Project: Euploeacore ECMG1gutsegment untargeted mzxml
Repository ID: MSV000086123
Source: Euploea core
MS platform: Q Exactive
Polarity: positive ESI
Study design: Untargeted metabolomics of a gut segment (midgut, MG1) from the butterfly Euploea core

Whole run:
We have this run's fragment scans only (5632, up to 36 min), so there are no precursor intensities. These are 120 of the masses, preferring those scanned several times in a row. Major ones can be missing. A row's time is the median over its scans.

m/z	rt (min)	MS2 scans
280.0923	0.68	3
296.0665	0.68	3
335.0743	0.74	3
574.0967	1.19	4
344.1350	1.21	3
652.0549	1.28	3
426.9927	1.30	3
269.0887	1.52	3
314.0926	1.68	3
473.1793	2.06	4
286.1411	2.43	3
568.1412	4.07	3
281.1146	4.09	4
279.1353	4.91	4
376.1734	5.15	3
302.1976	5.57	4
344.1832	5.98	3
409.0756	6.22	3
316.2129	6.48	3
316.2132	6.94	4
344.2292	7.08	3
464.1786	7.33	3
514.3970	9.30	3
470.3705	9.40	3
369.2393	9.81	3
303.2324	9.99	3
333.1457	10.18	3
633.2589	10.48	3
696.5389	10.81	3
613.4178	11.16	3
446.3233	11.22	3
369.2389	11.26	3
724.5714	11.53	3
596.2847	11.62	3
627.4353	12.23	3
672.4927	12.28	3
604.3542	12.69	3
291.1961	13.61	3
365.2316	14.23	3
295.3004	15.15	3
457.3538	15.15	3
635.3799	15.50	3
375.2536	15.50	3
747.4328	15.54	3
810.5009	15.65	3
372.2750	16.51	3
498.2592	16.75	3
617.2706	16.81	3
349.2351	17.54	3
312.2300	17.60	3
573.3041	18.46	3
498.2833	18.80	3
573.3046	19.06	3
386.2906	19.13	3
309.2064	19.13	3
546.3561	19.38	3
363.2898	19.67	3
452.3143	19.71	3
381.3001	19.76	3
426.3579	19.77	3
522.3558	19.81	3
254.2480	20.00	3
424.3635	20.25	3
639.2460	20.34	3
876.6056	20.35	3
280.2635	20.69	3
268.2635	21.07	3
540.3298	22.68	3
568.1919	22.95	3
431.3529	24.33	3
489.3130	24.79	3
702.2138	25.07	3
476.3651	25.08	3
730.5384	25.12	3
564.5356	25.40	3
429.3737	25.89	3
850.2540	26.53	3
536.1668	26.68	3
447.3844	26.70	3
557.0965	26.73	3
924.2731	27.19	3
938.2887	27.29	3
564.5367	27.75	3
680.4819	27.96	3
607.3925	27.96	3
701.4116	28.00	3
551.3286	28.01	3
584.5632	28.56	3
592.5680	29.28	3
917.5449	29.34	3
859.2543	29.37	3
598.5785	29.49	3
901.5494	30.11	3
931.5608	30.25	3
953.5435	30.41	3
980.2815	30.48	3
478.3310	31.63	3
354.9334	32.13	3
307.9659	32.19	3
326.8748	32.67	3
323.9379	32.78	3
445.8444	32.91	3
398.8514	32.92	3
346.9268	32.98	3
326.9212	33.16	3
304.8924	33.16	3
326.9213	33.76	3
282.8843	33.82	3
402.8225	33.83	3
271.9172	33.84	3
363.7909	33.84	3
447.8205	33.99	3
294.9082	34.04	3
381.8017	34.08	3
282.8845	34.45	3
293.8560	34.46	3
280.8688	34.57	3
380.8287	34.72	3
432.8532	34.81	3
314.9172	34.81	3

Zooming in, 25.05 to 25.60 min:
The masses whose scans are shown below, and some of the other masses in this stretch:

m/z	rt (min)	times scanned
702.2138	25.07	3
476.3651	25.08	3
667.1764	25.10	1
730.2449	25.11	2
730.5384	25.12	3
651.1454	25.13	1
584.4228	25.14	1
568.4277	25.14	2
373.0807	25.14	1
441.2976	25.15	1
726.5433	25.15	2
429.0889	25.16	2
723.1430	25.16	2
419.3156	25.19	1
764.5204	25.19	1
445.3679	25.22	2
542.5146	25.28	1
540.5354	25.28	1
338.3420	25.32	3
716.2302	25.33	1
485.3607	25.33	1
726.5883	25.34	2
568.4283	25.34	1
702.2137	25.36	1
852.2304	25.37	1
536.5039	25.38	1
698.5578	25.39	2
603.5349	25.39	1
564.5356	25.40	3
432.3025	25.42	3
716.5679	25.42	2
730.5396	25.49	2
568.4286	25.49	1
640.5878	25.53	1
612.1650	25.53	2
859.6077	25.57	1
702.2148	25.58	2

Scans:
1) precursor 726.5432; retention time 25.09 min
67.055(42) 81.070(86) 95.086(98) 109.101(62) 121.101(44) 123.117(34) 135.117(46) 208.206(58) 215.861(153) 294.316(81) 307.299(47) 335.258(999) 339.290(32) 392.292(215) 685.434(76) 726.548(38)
Ion formula C41H77NO7P+; adduct and structure open. Likely class: Glycerophospholipids.
Annotated peaks: m/z 726.548 precursor | m/z 392.292 C20H43NO4P+ | m/z 335.258 C21H35O3+ | m/z 307.299 C21H39O+ | m/z 294.316 C20H40N+ | m/z 208.206 C14H26N+ | m/z 135.117 C10H15+ | m/z 121.101 C9H13+ | m/z 109.101 C8H13+ | m/z 95.086 C7H11+ | m/z 81.070 C6H9+ | m/z 67.055 C5H7+

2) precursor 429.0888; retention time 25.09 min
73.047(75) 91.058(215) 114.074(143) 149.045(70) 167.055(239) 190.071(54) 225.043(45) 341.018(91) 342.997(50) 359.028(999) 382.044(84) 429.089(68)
Likely siloxane background ion.

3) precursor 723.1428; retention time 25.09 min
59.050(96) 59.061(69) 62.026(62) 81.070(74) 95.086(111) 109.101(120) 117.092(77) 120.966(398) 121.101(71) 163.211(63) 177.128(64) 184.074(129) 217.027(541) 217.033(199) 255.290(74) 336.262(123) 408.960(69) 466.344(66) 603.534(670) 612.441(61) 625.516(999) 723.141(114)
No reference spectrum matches. No confident formula. Small ions: 121.101 C9H13+, 117.092 C6H13O2+, 109.101 C8H13+, 95.086 C7H11+, 81.070 C6H9+, 59.061 C2H7N2+, 59.050 C3H7O+.

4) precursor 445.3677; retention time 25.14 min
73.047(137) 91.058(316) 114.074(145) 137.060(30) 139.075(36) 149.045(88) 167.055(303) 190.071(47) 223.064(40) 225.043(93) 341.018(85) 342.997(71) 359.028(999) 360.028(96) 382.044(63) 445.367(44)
Likely siloxane background ion.

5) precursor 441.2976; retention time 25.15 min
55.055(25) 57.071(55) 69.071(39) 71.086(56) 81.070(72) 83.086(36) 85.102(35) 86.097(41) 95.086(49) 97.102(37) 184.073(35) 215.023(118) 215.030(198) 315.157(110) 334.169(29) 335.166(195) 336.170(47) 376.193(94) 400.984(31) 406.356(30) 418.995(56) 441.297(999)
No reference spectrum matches. No confident formula. Small ions: 97.102 C7H13+, 95.086 C7H11+, 86.097 C5H12N+, 85.102 C6H13+, 83.086 C6H11+, 81.070 C6H9+, 71.086 C5H11+, 69.071 C5H9+, 57.071 C4H9+, 55.055 C4H7+.

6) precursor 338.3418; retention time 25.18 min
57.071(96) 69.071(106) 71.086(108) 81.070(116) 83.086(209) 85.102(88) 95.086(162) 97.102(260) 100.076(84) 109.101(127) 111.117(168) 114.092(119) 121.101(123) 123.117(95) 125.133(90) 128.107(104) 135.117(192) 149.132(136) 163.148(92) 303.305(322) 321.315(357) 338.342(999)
C22H44NO+; most likely C22H43NO as [M+H]+. No structure assigned. Likely class: Fatty Acyls.
Annotated peaks: m/z 338.342 precursor | m/z 321.315 C22H41O+ (loss of NH3) | m/z 303.305 C22H39+ (loss of H2O + NH3) | m/z 163.148 C12H19+ | m/z 149.132 C11H17+ | m/z 135.117 C10H15+ | m/z 128.107 C7H14NO+ | m/z 125.133 C9H17+ | m/z 123.117 C9H15+ | m/z 121.101 C9H13+ | m/z 114.092 C6H12NO+ | m/z 111.117 C8H15+ | m/z 109.101 C8H13+ | m/z 100.076 C5H10NO+ | m/z 97.102 C7H13+ | m/z 95.086 C7H11+ | m/z 85.102 C6H13+ | m/z 83.086 C6H11+ | m/z 81.070 C6H9+ | m/z 71.086 C5H11+ | m/z 69.071 C5H9+ | m/z 57.071 C4H9+

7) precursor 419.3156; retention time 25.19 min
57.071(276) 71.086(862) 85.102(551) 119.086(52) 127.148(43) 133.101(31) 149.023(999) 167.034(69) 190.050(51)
Ion formula C26H43O4+; adduct and structure open. Likely class: Benzene and substituted derivatives.
Annotated peaks: m/z 167.034 C8H7O4+ | m/z 149.023 C8H5O3+ | m/z 127.148 C9H19+ | m/z 119.086 C9H11+ | m/z 85.102 C6H13+ | m/z 71.086 C5H11+ | m/z 57.071 C4H9+

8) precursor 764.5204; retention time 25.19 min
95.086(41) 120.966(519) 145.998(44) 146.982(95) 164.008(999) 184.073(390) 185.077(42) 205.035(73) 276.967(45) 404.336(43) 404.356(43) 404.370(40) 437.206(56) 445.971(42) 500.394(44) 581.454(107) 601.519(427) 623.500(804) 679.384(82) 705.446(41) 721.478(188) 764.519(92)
Ion formula C41H76NNaO8P+; adduct and structure open. Likely class: Glycerophospholipids.
Annotated peaks: m/z 764.519 precursor | m/z 721.478 C39H71NaO8P+ (loss of C2H5N) | m/z 705.446 C38H67NaO8P+ (loss of C3H9N) | m/z 623.500 C39H68NaO4+ (loss of C2H8NO4P) | m/z 437.206 C21H35NaO6P+ | m/z 404.336 C22H46NO5+ | m/z 164.008 C2H8NNaO4P+ | m/z 146.982 C2H5NaO4P+ | m/z 145.998 C2H6NNaO3P+ | m/z 95.086 C7H11+

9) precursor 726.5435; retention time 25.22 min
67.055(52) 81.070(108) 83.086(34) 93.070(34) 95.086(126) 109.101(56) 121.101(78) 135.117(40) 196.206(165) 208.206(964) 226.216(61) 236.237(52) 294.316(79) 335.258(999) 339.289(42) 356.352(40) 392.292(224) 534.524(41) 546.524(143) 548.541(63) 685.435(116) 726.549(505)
C41H77NO7P+; most likely C41H76NO7P as [M+H]+. No structure assigned. Likely class: Glycerophospholipids.
Annotated peaks: m/z 726.549 precursor | m/z 548.541 C36H70NO2+ (loss of C5H7O5P) | m/z 546.524 C36H68NO2+ (loss of C5H9O5P) | m/z 534.524 C35H68NO2+ (loss of C6H9O5P) | m/z 392.292 C20H43NO4P+ | m/z 356.352 C22H46NO2+ | m/z 339.289 C21H39O3+ | m/z 335.258 C21H35O3+ | m/z 294.316 C20H40N+ | m/z 236.237 C16H30N+ | m/z 226.216 C14H28NO+ | m/z 208.206 C14H26N+ | m/z 196.206 C13H26N+ | m/z 135.117 C10H15+ | m/z 121.101 C9H13+ | m/z 109.101 C8H13+ | m/z 95.086 C7H11+ | m/z 81.070 C6H9+ | m/z 67.055 C5H7+

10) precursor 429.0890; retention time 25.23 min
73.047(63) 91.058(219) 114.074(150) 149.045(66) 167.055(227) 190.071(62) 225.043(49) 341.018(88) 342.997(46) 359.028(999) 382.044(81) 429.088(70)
Likely siloxane background ion.

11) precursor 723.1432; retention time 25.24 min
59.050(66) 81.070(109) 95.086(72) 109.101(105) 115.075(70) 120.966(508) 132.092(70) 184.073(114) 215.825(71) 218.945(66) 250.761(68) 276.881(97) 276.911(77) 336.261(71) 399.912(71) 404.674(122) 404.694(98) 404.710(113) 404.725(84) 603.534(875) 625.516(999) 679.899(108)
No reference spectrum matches. No confident formula. Small ions: 115.075 C6H11O2+, 109.101 C8H13+, 95.086 C7H11+, 81.070 C6H9+, 59.050 C3H7O+.

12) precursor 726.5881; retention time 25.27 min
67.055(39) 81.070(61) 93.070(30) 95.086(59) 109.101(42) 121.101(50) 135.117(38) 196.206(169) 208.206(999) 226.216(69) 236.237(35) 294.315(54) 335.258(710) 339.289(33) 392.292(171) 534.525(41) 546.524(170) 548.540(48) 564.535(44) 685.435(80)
C42H80NO8+; most likely C42H79NO8 as [M+H]+. No structure assigned. Likely class: Sphingolipids.
Annotated peaks: m/z 564.535 C36H70NO3+ (loss of C6H10O5) | m/z 548.540 C36H70NO2+ (loss of C6H10O6) | m/z 546.524 C36H68NO2+ (loss of C6H12O6) | m/z 534.525 C35H68NO2+ (loss of C7H12O6) | m/z 392.292 C24H40O4+• | m/z 335.258 C21H35O3+ | m/z 294.315 C20H40N+ | m/z 226.216 C14H28NO+ | m/z 208.206 C14H26N+ | m/z 196.206 C13H26N+ | m/z 121.101 C9H13+ | m/z 109.101 C8H13+ | m/z 95.086 C7H11+ | m/z 81.070 C6H9+

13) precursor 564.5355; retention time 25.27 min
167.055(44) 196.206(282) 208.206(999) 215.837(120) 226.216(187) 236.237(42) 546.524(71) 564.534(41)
C36H70NO3+; most likely C36H69NO3 as [M+H]+. No structure assigned. Likely class: Sphingolipids.
Annotated peaks: m/z 564.534 precursor | m/z 546.524 C36H68NO2+ (loss of H2O) | m/z 236.237 C16H30N+ | m/z 226.216 C14H28NO+ | m/z 208.206 C14H26N+ | m/z 196.206 C13H26N+

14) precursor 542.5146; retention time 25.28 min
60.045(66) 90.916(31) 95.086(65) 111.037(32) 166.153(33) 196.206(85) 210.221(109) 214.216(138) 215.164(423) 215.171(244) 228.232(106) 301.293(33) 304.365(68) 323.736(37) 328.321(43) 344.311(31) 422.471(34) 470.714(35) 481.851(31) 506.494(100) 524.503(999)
Ion formula C33H68NO4+; adduct and structure open.
Annotated peaks: m/z 524.503 C33H66NO3+ (loss of H2O) | m/z 506.494 C33H64NO2+ (loss of 2 H2O) | m/z 328.321 C20H42NO2+ | m/z 228.232 C14H30NO+ | m/z 215.164 C12H23O3+ | m/z 214.216 C13H28NO+ | m/z 210.221 C14H28N+ | m/z 196.206 C13H26N+ | m/z 95.086 C7H11+ | m/z 60.045 C2H6NO+

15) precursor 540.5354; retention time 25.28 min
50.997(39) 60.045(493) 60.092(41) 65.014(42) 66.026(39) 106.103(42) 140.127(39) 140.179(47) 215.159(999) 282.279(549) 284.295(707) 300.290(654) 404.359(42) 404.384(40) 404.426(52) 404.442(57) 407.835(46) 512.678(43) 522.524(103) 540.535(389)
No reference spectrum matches. No confident formula. Mass differences fit H2O to 522.524. Small ions: 60.045 C2H6NO+.

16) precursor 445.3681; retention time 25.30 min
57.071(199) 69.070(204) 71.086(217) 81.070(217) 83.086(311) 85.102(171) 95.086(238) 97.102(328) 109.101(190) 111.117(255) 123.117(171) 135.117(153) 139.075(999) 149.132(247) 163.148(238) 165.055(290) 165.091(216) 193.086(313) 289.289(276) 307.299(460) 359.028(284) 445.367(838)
Ion formula C29H49O3+; adduct and structure open.
Annotated peaks: m/z 445.367 precursor | m/z 307.299 C21H39O+ (loss of C8H10O2) | m/z 289.289 C21H37+ (loss of C8H12O3) | m/z 193.086 C11H13O3+ | m/z 165.091 C10H13O2+ | m/z 165.055 C9H9O3+ | m/z 163.148 C12H19+ | m/z 149.132 C11H17+ | m/z 139.075 C8H11O2+ | m/z 135.117 C10H15+ | m/z 123.117 C9H15+ | m/z 111.117 C8H15+ | m/z 109.101 C8H13+ | m/z 97.102 C7H13+ | m/z 95.086 C7H11+ | m/z 85.102 C6H13+ | m/z 83.086 C6H11+ | m/z 81.070 C6H9+ | m/z 71.086 C5H11+ | m/z 69.070 C5H9+ | m/z 57.071 C4H9+

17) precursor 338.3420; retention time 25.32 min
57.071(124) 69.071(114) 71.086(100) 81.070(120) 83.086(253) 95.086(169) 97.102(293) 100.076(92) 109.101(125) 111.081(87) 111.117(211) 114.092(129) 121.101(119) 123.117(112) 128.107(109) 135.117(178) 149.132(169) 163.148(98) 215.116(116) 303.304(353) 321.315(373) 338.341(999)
C22H44NO+; most likely C22H43NO as [M+H]+. No structure assigned. Likely class: Fatty Acyls.
Annotated peaks: m/z 338.341 precursor | m/z 321.315 C22H41O+ (loss of NH3) | m/z 303.304 C22H39+ (loss of H2O + NH3) | m/z 163.148 C12H19+ | m/z 149.132 C11H17+ | m/z 135.117 C10H15+ | m/z 128.107 C7H14NO+ | m/z 123.117 C9H15+ | m/z 121.101 C9H13+ | m/z 114.092 C6H12NO+ | m/z 111.117 C8H15+ | m/z 111.081 C7H11O+ | m/z 109.101 C8H13+ | m/z 100.076 C5H10NO+ | m/z 97.102 C7H13+ | m/z 95.086 C7H11+ | m/z 83.086 C6H11+ | m/z 81.070 C6H9+ | m/z 71.086 C5H11+ | m/z 69.071 C5H9+ | m/z 57.071 C4H9+

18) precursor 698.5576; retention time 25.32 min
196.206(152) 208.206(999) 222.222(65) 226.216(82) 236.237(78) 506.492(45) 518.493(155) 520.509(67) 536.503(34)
A weak lead: HexCer 34:2;O2, C40H75NO8, [M+H]+.
Annotated peaks: m/z 520.509 C34H66NO2+ (loss of C6H10O6) | m/z 518.493 C34H64NO2+ (loss of C6H12O6) | m/z 506.492 C33H64NO2+ (loss of C7H12O6) | m/z 236.237 C16H30N+ | m/z 226.216 C14H28NO+ | m/z 222.222 C15H28N+ | m/z 208.206 C14H26N+ | m/z 196.206 C13H26N+

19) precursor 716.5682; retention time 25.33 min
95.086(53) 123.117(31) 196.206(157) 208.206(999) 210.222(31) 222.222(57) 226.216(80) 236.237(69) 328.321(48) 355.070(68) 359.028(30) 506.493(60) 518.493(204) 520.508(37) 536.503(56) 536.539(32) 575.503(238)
Probably HexCer 34:1;O3, C40H77NO9, as [M+H]+.
Annotated peaks: m/z 575.503 C37H67O4+ | m/z 536.503 C34H66NO3+ (loss of C6H12O6) | m/z 518.493 C34H64NO2+ (loss of C6H14O7) | m/z 506.493 C33H64NO2+ | m/z 328.321 C20H42NO2+ | m/z 236.237 C16H30N+ | m/z 226.216 C14H28NO+ | m/z 222.222 C15H28N+ | m/z 208.206 C14H26N+ | m/z 196.206 C13H26N+ | m/z 95.086 C7H11+

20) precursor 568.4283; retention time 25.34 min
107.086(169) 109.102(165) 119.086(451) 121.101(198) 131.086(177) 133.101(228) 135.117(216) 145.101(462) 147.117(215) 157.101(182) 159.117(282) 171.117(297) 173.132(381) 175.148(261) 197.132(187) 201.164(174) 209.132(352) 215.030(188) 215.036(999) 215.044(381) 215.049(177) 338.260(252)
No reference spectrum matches. No confident formula. Small ions: 173.132 C13H17+, 171.117 C13H15+, 159.117 C12H15+, 157.101 C12H13+, 147.117 C11H15+, 145.101 C11H13+, 135.117 C10H15+, 133.101 C10H13+, 131.086 C10H11+, 121.101 C9H13+, 119.086 C9H11+, 109.102 C8H13+, 107.086 C8H11+.

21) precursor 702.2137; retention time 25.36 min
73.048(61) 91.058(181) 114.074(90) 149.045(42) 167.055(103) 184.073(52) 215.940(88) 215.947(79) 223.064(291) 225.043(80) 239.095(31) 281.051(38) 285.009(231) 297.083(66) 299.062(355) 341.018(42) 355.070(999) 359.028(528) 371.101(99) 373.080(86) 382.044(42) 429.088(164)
Likely siloxane background ion.

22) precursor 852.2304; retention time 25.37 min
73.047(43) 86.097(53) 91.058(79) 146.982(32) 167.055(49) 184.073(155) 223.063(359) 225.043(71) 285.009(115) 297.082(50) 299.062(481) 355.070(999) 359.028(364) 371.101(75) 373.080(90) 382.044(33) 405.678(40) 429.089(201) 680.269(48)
Likely siloxane background ion.

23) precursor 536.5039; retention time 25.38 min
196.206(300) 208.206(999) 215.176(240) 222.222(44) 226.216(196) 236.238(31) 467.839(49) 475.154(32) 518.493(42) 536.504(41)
A weak lead: Cer 34:2;O2, C34H65NO3, [M+H]+.
Annotated peaks: m/z 536.504 precursor | m/z 518.493 C34H64NO2+ (loss of H2O) | m/z 226.216 C14H28NO+ | m/z 222.222 C15H28N+ | m/z 208.206 C14H26N+ | m/z 196.206 C13H26N+

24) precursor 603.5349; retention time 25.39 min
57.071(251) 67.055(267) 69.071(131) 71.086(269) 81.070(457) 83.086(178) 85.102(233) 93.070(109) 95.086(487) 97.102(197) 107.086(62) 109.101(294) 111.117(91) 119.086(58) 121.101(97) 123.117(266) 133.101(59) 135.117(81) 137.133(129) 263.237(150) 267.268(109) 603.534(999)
Ion formula C39H71O4+; adduct and structure open. Likely class: Glycerolipids.
Annotated peaks: m/z 603.534 precursor | m/z 267.268 C18H35O+ | m/z 263.237 C18H31O+ | m/z 137.133 C10H17+ | m/z 135.117 C10H15+ | m/z 133.101 C10H13+ | m/z 123.117 C9H15+ | m/z 121.101 C9H13+ | m/z 119.086 C9H11+ | m/z 111.117 C8H15+ | m/z 109.101 C8H13+ | m/z 107.086 C8H11+ | m/z 97.102 C7H13+ | m/z 95.086 C7H11+ | m/z 93.070 C7H9+ | m/z 85.102 C6H13+ | m/z 83.086 C6H11+ | m/z 81.070 C6H9+ | m/z 71.086 C5H11+ | m/z 69.071 C5H9+ | m/z 67.055 C5H7+ | m/z 57.071 C4H9+

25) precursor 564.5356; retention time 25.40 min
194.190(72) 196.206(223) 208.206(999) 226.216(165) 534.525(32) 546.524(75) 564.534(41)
C36H70NO3+; most likely C36H69NO3 as [M+H]+. No structure assigned. Likely class: Sphingolipids.
Annotated peaks: m/z 564.534 precursor | m/z 546.524 C36H68NO2+ (loss of H2O) | m/z 226.216 C14H28NO+ | m/z 208.206 C14H26N+ | m/z 196.206 C13H26N+ | m/z 194.190 C13H24N+

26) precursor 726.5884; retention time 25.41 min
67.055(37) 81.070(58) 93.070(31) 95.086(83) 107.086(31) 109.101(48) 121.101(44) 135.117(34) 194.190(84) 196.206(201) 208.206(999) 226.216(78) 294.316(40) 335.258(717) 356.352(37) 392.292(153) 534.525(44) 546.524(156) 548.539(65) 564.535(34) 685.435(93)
C42H80NO8+; most likely C42H79NO8 as [M+H]+. No structure assigned. Likely class: Sphingolipids.
Annotated peaks: m/z 548.539 C36H70NO2+ (loss of C6H10O6) | m/z 546.524 C36H68NO2+ (loss of C6H12O6) | m/z 534.525 C35H68NO2+ (loss of C7H12O6) | m/z 392.292 C24H40O4+• | m/z 335.258 C21H35O3+ | m/z 294.316 C20H40N+ | m/z 226.216 C14H28NO+ | m/z 208.206 C14H26N+ | m/z 196.206 C13H26N+ | m/z 194.190 C13H24N+ | m/z 121.101 C9H13+ | m/z 109.101 C8H13+ | m/z 95.086 C7H11+ | m/z 81.070 C6H9+

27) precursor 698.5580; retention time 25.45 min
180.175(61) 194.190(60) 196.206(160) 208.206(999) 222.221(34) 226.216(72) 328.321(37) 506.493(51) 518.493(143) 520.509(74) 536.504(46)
Comes out with scan 19, and the two masses fit one molecule, C40H77NO9, as [M+H]+ there and [M+H-H2O]+ here. From this scan alone: A weak lead: HexCer 34:2;O2, C40H75NO8, [M+H]+.
Annotated peaks: m/z 536.504 C34H66NO3+ (loss of C6H10O5) | m/z 520.509 C34H66NO2+ (loss of C6H10O6) | m/z 518.493 C34H64NO2+ (loss of C6H12O6) | m/z 506.493 C33H64NO2+ (loss of C7H12O6) | m/z 226.216 C14H28NO+ | m/z 208.206 C14H26N+ | m/z 196.206 C13H26N+ | m/z 194.190 C13H24N+ | m/z 180.175 C12H22N+

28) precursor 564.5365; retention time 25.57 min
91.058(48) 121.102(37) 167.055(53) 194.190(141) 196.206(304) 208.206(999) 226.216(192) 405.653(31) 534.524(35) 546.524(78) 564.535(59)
C36H70NO3+; most likely C36H69NO3 as [M+H]+. No structure assigned. Likely class: Sphingolipids.
Annotated peaks: m/z 564.535 precursor | m/z 546.524 C36H68NO2+ (loss of H2O) | m/z 226.216 C14H28NO+ | m/z 208.206 C14H26N+ | m/z 196.206 C13H26N+ | m/z 194.190 C13H24N+

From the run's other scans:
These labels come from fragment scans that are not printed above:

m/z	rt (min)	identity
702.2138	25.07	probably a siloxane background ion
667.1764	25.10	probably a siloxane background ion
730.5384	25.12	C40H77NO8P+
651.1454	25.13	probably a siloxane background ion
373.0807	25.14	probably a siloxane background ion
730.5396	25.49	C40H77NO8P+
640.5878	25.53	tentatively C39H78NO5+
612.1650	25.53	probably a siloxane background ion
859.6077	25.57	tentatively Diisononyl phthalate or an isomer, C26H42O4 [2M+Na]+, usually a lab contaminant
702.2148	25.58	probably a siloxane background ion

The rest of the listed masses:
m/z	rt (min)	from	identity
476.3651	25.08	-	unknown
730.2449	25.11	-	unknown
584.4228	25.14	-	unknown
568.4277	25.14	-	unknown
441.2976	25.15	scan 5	unknown
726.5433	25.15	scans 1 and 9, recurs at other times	probably C41H76NO7P [M+H]+ (perhaps background, or a peak's tail)
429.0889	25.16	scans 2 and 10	probably a siloxane background ion
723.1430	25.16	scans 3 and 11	unknown
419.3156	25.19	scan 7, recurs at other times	C26H43O4+ (perhaps background, or a peak's tail)
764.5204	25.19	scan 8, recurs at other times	C41H76NNaO8P+ (perhaps background, or a peak's tail)
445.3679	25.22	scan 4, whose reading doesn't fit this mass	unknown
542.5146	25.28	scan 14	C33H68NO4+
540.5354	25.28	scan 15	unknown
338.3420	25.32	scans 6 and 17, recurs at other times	probably C22H43NO [M+H]+ (perhaps background, or a peak's tail)
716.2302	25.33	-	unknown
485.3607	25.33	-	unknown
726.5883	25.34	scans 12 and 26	probably C42H79NO8 [M+H]+
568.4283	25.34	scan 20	unknown
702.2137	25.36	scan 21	probably a siloxane background ion
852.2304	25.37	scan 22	probably a siloxane background ion
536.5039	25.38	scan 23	tentatively Cer 34:2;O2, C34H65NO3 [M+H]+
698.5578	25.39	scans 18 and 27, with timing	tentatively HexCer 34:2;O2, C40H75NO8 [M+H]+, though it may just be [M+H-H2O]+ of the molecule that gives 716.5679 (likely HexCer 34:1;O3)
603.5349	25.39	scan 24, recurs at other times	C39H71O4+ (perhaps background, or a peak's tail)
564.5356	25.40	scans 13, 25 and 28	probably C36H69NO3 [M+H]+
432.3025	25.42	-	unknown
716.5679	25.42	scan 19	likely HexCer 34:1;O3, C40H77NO9 [M+H]+
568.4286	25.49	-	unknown